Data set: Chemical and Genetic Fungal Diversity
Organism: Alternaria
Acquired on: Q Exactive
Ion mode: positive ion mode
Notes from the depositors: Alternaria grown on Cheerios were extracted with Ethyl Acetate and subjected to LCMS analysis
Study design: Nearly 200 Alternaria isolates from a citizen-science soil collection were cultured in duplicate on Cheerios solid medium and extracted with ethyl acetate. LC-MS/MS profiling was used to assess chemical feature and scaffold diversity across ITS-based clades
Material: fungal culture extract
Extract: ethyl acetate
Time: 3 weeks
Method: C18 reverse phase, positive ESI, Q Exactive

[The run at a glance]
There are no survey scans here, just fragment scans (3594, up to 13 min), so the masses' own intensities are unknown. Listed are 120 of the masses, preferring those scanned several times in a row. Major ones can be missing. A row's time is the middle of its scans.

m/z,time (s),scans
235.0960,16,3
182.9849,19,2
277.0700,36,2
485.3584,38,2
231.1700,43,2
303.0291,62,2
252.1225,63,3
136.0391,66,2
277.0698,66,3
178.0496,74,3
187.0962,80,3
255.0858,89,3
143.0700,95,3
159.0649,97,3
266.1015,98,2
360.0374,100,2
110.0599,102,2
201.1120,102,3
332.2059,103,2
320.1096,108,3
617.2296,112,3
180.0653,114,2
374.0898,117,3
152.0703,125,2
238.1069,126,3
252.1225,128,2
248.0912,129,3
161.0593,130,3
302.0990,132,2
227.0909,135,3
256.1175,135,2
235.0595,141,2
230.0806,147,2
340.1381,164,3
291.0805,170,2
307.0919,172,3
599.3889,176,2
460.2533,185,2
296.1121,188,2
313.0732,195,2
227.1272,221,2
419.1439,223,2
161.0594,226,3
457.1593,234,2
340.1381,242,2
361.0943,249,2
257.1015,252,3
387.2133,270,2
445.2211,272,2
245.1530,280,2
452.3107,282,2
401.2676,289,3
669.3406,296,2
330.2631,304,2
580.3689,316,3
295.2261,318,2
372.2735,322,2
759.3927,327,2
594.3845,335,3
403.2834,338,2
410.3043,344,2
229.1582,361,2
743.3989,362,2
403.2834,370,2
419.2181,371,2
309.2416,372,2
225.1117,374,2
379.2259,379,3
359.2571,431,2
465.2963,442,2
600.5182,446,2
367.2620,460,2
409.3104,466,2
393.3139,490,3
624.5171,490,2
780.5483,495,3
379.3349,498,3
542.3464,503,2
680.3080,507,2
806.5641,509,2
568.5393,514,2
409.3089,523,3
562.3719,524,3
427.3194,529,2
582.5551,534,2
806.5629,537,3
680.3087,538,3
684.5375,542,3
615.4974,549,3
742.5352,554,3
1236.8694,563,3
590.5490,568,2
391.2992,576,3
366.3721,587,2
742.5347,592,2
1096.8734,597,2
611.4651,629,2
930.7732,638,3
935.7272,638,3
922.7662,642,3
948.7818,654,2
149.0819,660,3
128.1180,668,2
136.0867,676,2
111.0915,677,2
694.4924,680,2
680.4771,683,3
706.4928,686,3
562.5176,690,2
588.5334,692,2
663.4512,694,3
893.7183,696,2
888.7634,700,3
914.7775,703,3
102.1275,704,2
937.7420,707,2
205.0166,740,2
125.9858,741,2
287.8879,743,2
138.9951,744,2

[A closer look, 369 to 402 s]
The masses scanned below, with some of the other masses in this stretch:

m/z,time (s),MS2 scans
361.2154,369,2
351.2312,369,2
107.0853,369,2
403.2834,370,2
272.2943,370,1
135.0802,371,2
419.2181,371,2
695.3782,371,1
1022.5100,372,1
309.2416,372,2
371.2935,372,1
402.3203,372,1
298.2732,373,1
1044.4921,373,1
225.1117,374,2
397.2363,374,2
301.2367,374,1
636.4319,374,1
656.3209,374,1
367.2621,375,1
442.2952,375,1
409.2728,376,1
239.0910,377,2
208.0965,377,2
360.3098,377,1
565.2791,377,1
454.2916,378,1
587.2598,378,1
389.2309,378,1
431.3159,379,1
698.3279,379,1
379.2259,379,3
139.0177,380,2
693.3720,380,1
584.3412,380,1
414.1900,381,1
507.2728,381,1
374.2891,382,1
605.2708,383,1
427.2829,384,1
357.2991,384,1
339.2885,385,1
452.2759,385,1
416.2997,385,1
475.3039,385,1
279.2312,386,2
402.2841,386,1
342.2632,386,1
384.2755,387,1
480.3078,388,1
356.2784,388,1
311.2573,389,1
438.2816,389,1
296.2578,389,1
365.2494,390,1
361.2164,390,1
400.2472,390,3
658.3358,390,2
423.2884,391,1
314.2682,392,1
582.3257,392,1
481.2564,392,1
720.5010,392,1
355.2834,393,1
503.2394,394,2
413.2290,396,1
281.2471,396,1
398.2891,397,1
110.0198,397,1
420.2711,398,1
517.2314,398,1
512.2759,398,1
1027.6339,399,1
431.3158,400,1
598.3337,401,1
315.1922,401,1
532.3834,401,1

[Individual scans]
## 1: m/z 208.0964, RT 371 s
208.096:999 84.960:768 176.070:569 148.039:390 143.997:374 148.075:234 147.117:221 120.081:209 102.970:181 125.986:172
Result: Losses from the precursor: CH4O to 176.070, C2H4O2 to 148.075. Fragment formulas: 176.070 C10H10NO2+, 148.075 C9H10NO+, 148.039 C8H6NO2+, 120.081 C8H10N+. Best ion formula, uncertain: C11H14NO3+.

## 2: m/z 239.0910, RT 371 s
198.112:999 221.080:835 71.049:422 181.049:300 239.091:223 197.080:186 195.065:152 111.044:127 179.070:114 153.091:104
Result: Losses from the precursor: H2O to 221.080, C2H2O to 197.080, C2H4O2 to 179.070, C3H2O3 to 153.091. Fragment formulas: 221.080 C12H13O4+, 197.080 C10H13O4+, 181.049 C9H9O4+, 71.049 C4H7O+. C12H15O5+; most likely C12H14O5 as [M+H]+. No structure assigned.

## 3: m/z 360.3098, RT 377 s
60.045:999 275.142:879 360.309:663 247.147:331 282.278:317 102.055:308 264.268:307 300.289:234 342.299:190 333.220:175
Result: Losses from the precursor: H2O to 342.299, C2H4O2 to 300.289. Fragments: 282.278 C18H36NO+, 264.268 C18H34N+, 102.055 C4H8NO2+, 60.045 C2H6NO+. Probably Cer 20:0;O3, C20H41NO4, as [M+H]+.

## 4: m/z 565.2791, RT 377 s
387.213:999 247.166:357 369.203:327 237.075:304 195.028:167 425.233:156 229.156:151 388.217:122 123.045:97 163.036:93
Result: No annotation.

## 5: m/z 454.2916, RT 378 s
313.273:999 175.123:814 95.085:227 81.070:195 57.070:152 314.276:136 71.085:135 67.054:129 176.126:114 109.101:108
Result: Fragment formulas: 313.273 C19H37O3+, 95.085 C7H11+, 81.070 C6H9+, 71.085 C5H11+, 67.054 C5H7+, 57.070 C4H9+. Fragments are those of a lysophosphatidylethanolamine. Mass fits LPE 16:0, C21H44NO7P, as [M+H]+.

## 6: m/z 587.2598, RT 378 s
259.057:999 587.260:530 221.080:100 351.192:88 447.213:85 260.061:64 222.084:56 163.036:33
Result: Not annotated.

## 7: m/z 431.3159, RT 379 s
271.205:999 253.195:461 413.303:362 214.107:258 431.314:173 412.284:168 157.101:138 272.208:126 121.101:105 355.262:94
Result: Assigned product ions: 413.303 C27H41O3+, 271.205 C19H27O+, 253.195 C19H25+. C27H43O4+; most likely C27H42O4 as [M+H]+. No structure assigned.

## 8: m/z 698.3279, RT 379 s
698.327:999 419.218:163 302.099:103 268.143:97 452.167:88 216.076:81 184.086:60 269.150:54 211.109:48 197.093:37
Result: Candidate ion formulas, none certain: C34H53NO12P+ 0.61. Assuming C34H53NO12P+: assigned product ions: 452.167 C18H31NO10P+, 419.218 C20H36O7P+, 302.099 C9H21NO8P+.

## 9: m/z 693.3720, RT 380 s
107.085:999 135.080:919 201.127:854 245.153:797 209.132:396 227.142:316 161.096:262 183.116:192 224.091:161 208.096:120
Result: By mass alone: 135.080 C9H11O+, 107.085 C8H11+.

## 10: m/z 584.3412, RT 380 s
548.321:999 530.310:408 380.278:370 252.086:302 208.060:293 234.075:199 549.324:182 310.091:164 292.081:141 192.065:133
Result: Assigned product ions: 548.321 C30H46NO8+, 530.310 C30H44NO7+, 380.278 C22H38NO4+, 252.086 C12H14NO5+, 234.075 C12H12NO4+, 208.060 C10H10NO4+. Best ion formula, uncertain: C30H50NO10+.

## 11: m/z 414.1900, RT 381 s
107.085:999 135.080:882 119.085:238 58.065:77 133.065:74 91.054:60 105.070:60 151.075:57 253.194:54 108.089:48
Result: By mass alone: 135.080 C9H11O+, 119.085 C9H11+, 107.085 C8H11+, 91.054 C7H7+, 58.065 C3H8N+. Candidate ion formulas, none certain: C23H28NO6+ 0.84.

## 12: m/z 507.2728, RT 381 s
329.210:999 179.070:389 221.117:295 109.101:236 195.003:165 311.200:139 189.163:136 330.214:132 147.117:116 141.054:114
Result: By mass alone: 147.117 C11H15+, 141.054 C7H9O3+, 109.101 C8H13+.

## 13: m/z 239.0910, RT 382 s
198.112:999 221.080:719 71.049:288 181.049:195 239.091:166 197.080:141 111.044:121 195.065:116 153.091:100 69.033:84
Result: Losses from the precursor: H2O to 221.080, C2H2O to 197.080. Fragment formulas: 221.080 C12H13O4+, 181.049 C9H9O4+, 71.049 C4H7O+. C12H15O5+; most likely C12H14O5 as [M+H]+. No structure assigned.
Candidates for C12H14O5 [M+H]+, with the chance of each:
- 0.20 Radicinol, CC=Cc1cc2c(c(=O)o1)C(O)C(O)C(C)O2
- 0.13 CC=Cc1cc2c(c(=O)o1)C(O)C(C(C)O)O2
- 0.67 other

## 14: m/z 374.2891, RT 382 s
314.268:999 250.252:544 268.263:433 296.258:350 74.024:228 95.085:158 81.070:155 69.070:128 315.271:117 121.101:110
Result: Assigned ions: 314.268 C18H36NO3+, 250.252 C17H32N+. C20H40NO5+; most likely C20H39NO5 as [M+H]+. No structure assigned.
Candidates for C20H39NO5 [M+H]+, with the chance of each:
- 0.12 CCCCCCCCCCCCCC(CC(O)C(N)C(=O)O)OC(C)=O (in silico)
- 0.88 other

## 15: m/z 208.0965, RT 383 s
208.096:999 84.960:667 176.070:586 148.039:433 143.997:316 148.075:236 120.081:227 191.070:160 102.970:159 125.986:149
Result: Losses from the precursor: NH3 to 191.070, CH4O to 176.070, C2H4O2 to 148.075. Fragments: 176.070 C10H10NO2+, 148.075 C9H10NO+, 148.039 C8H6NO2+, 120.081 C8H10N+. Best ion formula, uncertain: C11H14NO3+.

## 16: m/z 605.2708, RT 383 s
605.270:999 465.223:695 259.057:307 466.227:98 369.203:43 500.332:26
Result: Assigned product ions: 465.223 C26H34NaO6+, 369.203 C21H30NaO4+, 259.057 C12H12NaO5+. C33H42NaO9+; most likely C33H42O9 as [M+Na]+. No structure assigned.

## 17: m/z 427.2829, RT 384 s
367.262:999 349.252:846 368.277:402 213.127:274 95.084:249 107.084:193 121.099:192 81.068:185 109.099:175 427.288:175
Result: Fragments: 367.262 C25H35O2+, 349.252 C25H33O+, 213.127 C15H17O+. Composition C27H39O4+; not identified further.

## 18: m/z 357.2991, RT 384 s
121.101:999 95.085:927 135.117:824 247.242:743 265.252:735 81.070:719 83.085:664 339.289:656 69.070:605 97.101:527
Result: Composition C21H41O4+; not identified further.

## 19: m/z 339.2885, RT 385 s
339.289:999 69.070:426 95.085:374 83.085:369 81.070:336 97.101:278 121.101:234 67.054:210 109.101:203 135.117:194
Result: Assigned product ions: 121.101 C9H13+, 97.101 C7H13+, 95.085 C7H11+, 83.085 C6H11+, 81.070 C6H9+, 69.070 C5H9+. Composition C21H39O3+; not identified further.

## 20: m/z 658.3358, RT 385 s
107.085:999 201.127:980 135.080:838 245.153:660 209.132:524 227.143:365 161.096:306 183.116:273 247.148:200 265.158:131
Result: Candidate ion formulas, none certain: C39H48NO8+ 0.54. The first would be C39H47NO8 as [M+H]+. Assuming C39H48NO8+: assigned product ions: 201.127 C14H17O+, 107.085 C8H11+.

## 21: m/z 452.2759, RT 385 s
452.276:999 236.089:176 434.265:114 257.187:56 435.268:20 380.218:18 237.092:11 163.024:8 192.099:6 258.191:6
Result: Losses from the precursor: H2O to 434.265. Peaks explained: 434.265 C26H37NNaO3+, 380.218 C22H31NNaO3+, 257.187 C16H26NaO+, 236.089 C10H15NNaO4+. Tentatively Antibiotic PF 1052, CCC(C)C1C(=O)C(=C(O)C2C3C(C)CC(C)CC3C=CC2C2(C)OC2C)C(=O)N1C or a related isomer (C26H39NO4, [M+Na]+).

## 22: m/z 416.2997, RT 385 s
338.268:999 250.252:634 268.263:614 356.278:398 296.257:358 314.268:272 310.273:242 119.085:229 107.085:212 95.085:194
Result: C22H42NO6+; most likely C22H41NO6 as [M+H]+. No structure assigned.

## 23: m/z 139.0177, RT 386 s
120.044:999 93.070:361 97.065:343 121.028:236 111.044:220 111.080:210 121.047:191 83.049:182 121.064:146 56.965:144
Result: Probably not a sample metabolite as such: calcium adduct ion, CaC4H7N2O+. A better scan would help confirm this.

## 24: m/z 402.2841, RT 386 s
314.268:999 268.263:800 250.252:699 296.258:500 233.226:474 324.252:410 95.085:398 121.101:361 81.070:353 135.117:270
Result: Fragments: 324.252 C19H34NO3+, 314.268 C18H36NO3+, 296.258 C18H34NO2+, 268.263 C17H34NO+, 250.252 C17H32N+, 233.226 C17H29+. C21H40NO6+; most likely C21H39NO6 as [M+H]+. No structure assigned.

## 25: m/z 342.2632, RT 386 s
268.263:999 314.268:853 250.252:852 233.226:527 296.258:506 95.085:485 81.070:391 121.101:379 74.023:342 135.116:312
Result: Composition C19H36NO4+; not identified further.

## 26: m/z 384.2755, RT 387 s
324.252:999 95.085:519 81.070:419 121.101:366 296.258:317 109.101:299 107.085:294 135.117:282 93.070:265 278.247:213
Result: Fragments: 324.252 C19H34NO3+, 296.258 C18H34NO2+, 121.101 C9H13+, 109.101 C8H13+, 95.085 C7H11+, 81.070 C6H9+. C21H38NO5+; most likely C21H37NO5 as [M+H]+. No structure assigned.

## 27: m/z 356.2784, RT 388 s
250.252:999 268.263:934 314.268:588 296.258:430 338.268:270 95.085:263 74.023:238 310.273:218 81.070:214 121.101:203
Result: Assigned ions: 314.268 C18H36NO3+, 296.258 C18H34NO2+, 268.263 C17H34NO+, 250.252 C17H32N+. Composition C20H38NO4+; not identified further.

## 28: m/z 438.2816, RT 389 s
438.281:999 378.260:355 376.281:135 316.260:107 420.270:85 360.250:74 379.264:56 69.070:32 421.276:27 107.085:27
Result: Comes out with scan 22, and together they fit one molecule, C22H41NO6, as [M+H]+ there and [M+Na]+ here. So this ion is probably C22H41NNaO6+.

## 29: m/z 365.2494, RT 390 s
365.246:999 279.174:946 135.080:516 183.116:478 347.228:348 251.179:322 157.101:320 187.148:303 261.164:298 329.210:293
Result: By mass alone: 157.101 C12H13+, 135.080 C9H11O+.

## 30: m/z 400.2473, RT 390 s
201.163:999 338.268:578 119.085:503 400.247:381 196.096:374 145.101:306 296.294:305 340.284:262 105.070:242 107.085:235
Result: Fragments: 201.163 C15H21+, 119.085 C9H11+. C24H34NO4+; most likely C24H33NO4 as [M+H]+. No structure assigned.
Candidates for C24H33NO4 [M+H]+, with the chance of each:
- 0.26 CC=CC=CC1C=CC2CC(C)CCC2C1(C)C(=O)C1C(=O)NC(C(C)O)C1=O
- 0.16 CC=CC=CC1C=CC2CC(C)CCC2C1(C)C(O)=C1C(=O)C(CO)N(C)C1=O
- 0.58 other

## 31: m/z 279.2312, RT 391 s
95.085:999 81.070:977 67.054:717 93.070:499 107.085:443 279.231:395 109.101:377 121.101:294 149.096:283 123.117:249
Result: Composition C18H31O2+; not identified further.

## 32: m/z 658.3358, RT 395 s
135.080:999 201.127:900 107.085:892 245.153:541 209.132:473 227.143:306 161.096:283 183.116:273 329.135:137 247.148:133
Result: By mass alone: 135.080 C9H11O+, 107.085 C8H11+. Candidate ion formulas, none certain: C39H48NO8+ 0.47.

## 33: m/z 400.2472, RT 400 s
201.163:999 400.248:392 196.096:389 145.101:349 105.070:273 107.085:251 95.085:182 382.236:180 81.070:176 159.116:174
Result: Peaks explained: 201.163 C15H21+, 196.096 C10H14NO3+, 145.101 C11H13+, 107.085 C8H11+, 105.070 C8H9+, 95.085 C7H11+. Formula C24H33NO4, ion [M+H]+. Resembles Altersetin (CC=CC=CC1C=CC2CC(C)CCC2C1(C)C(O)=C1C(=O)C(C(C)O)N=C1O) but not peak for peak; possibly an isomer. Ambiguous: CC=CC=CC1C=CC2CC(C)CCC2C1(C)C(=O)c1c(O)[nH]c(C(C)O)c1O fits too.

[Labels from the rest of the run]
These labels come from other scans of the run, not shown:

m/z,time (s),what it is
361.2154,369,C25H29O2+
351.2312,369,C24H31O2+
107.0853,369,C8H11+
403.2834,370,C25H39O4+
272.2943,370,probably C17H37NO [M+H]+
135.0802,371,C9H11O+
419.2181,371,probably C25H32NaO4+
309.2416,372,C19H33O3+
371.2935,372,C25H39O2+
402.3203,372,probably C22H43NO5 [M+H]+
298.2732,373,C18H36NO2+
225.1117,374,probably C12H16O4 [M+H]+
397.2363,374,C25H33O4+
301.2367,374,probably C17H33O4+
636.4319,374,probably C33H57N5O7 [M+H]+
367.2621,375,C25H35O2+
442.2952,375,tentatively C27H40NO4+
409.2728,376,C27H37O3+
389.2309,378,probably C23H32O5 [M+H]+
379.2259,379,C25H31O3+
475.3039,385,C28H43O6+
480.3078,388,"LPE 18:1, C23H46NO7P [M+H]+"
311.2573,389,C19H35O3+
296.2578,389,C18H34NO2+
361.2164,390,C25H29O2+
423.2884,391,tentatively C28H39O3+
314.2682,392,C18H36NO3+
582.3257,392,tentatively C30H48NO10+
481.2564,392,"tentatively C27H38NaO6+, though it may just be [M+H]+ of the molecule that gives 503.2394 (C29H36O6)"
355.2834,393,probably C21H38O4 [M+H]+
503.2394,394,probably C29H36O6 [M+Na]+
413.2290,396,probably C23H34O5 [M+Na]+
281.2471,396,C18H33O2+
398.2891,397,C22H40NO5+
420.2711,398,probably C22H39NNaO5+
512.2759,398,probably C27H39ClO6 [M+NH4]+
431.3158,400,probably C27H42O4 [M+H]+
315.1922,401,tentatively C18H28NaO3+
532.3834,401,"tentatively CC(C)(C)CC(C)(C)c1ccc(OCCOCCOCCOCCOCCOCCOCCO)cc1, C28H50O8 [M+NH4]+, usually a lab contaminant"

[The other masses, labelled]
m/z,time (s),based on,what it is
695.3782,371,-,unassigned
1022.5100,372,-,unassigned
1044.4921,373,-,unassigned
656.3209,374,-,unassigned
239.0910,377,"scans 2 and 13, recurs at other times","probably C12H14O5 [M+H]+ (perhaps background, or a peak's tail)"
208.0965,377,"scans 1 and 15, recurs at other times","tentatively C11H14NO3+ (perhaps background, or a peak's tail)"
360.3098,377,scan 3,"likely Cer 20:0;O3, C20H41NO4 [M+H]+"
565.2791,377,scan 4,unassigned
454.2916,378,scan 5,"LPE 16:0, C21H44NO7P [M+H]+"
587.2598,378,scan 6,unassigned
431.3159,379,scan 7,probably C27H42O4 [M+H]+
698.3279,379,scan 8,unassigned
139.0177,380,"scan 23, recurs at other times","probably a calcium adduct ion (perhaps background, or a peak's tail)"
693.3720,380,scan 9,unassigned
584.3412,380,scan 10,tentatively C30H50NO10+
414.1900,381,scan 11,unassigned
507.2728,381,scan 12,unassigned
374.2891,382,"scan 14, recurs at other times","probably C20H39NO5 [M+H]+ (perhaps background, or a peak's tail)"
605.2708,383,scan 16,probably C33H42O9 [M+Na]+
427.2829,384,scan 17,C27H39O4+
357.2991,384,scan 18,C21H41O4+
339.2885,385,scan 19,C21H39O3+
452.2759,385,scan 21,"tentatively Antibiotic PF 1052 or an isomer, C26H39NO4 [M+Na]+"
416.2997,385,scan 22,probably C22H41NO6 [M+H]+
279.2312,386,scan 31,C18H31O2+
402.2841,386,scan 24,probably C21H39NO6 [M+H]+
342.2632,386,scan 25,C19H36NO4+
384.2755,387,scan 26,probably C21H37NO5 [M+H]+
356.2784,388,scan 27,C20H38NO4+
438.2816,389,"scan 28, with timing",probably [M+Na]+ of the molecule that gives 416.2997 (C22H41NO6)
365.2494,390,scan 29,unassigned
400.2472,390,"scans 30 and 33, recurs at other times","tentatively Altersetin or an isomer, C24H33NO4 [M+H]+ (perhaps background, or a peak's tail)"
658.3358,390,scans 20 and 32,unassigned
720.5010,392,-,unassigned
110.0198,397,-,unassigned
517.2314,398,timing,probably [M+Na]+ of the molecule that gives 512.2759 (C27H39ClO6)
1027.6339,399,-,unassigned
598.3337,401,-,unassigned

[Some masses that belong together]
- At 385 s, 2 masses probably come from one molecule, C22H41NO6: 416.2997 [M+H]+ and 438.2816 [M+Na]+.
- At 398 s, 2 masses probably come from one molecule, C27H39ClO6: 512.2759 [M+NH4]+ and 517.2314 [M+Na]+.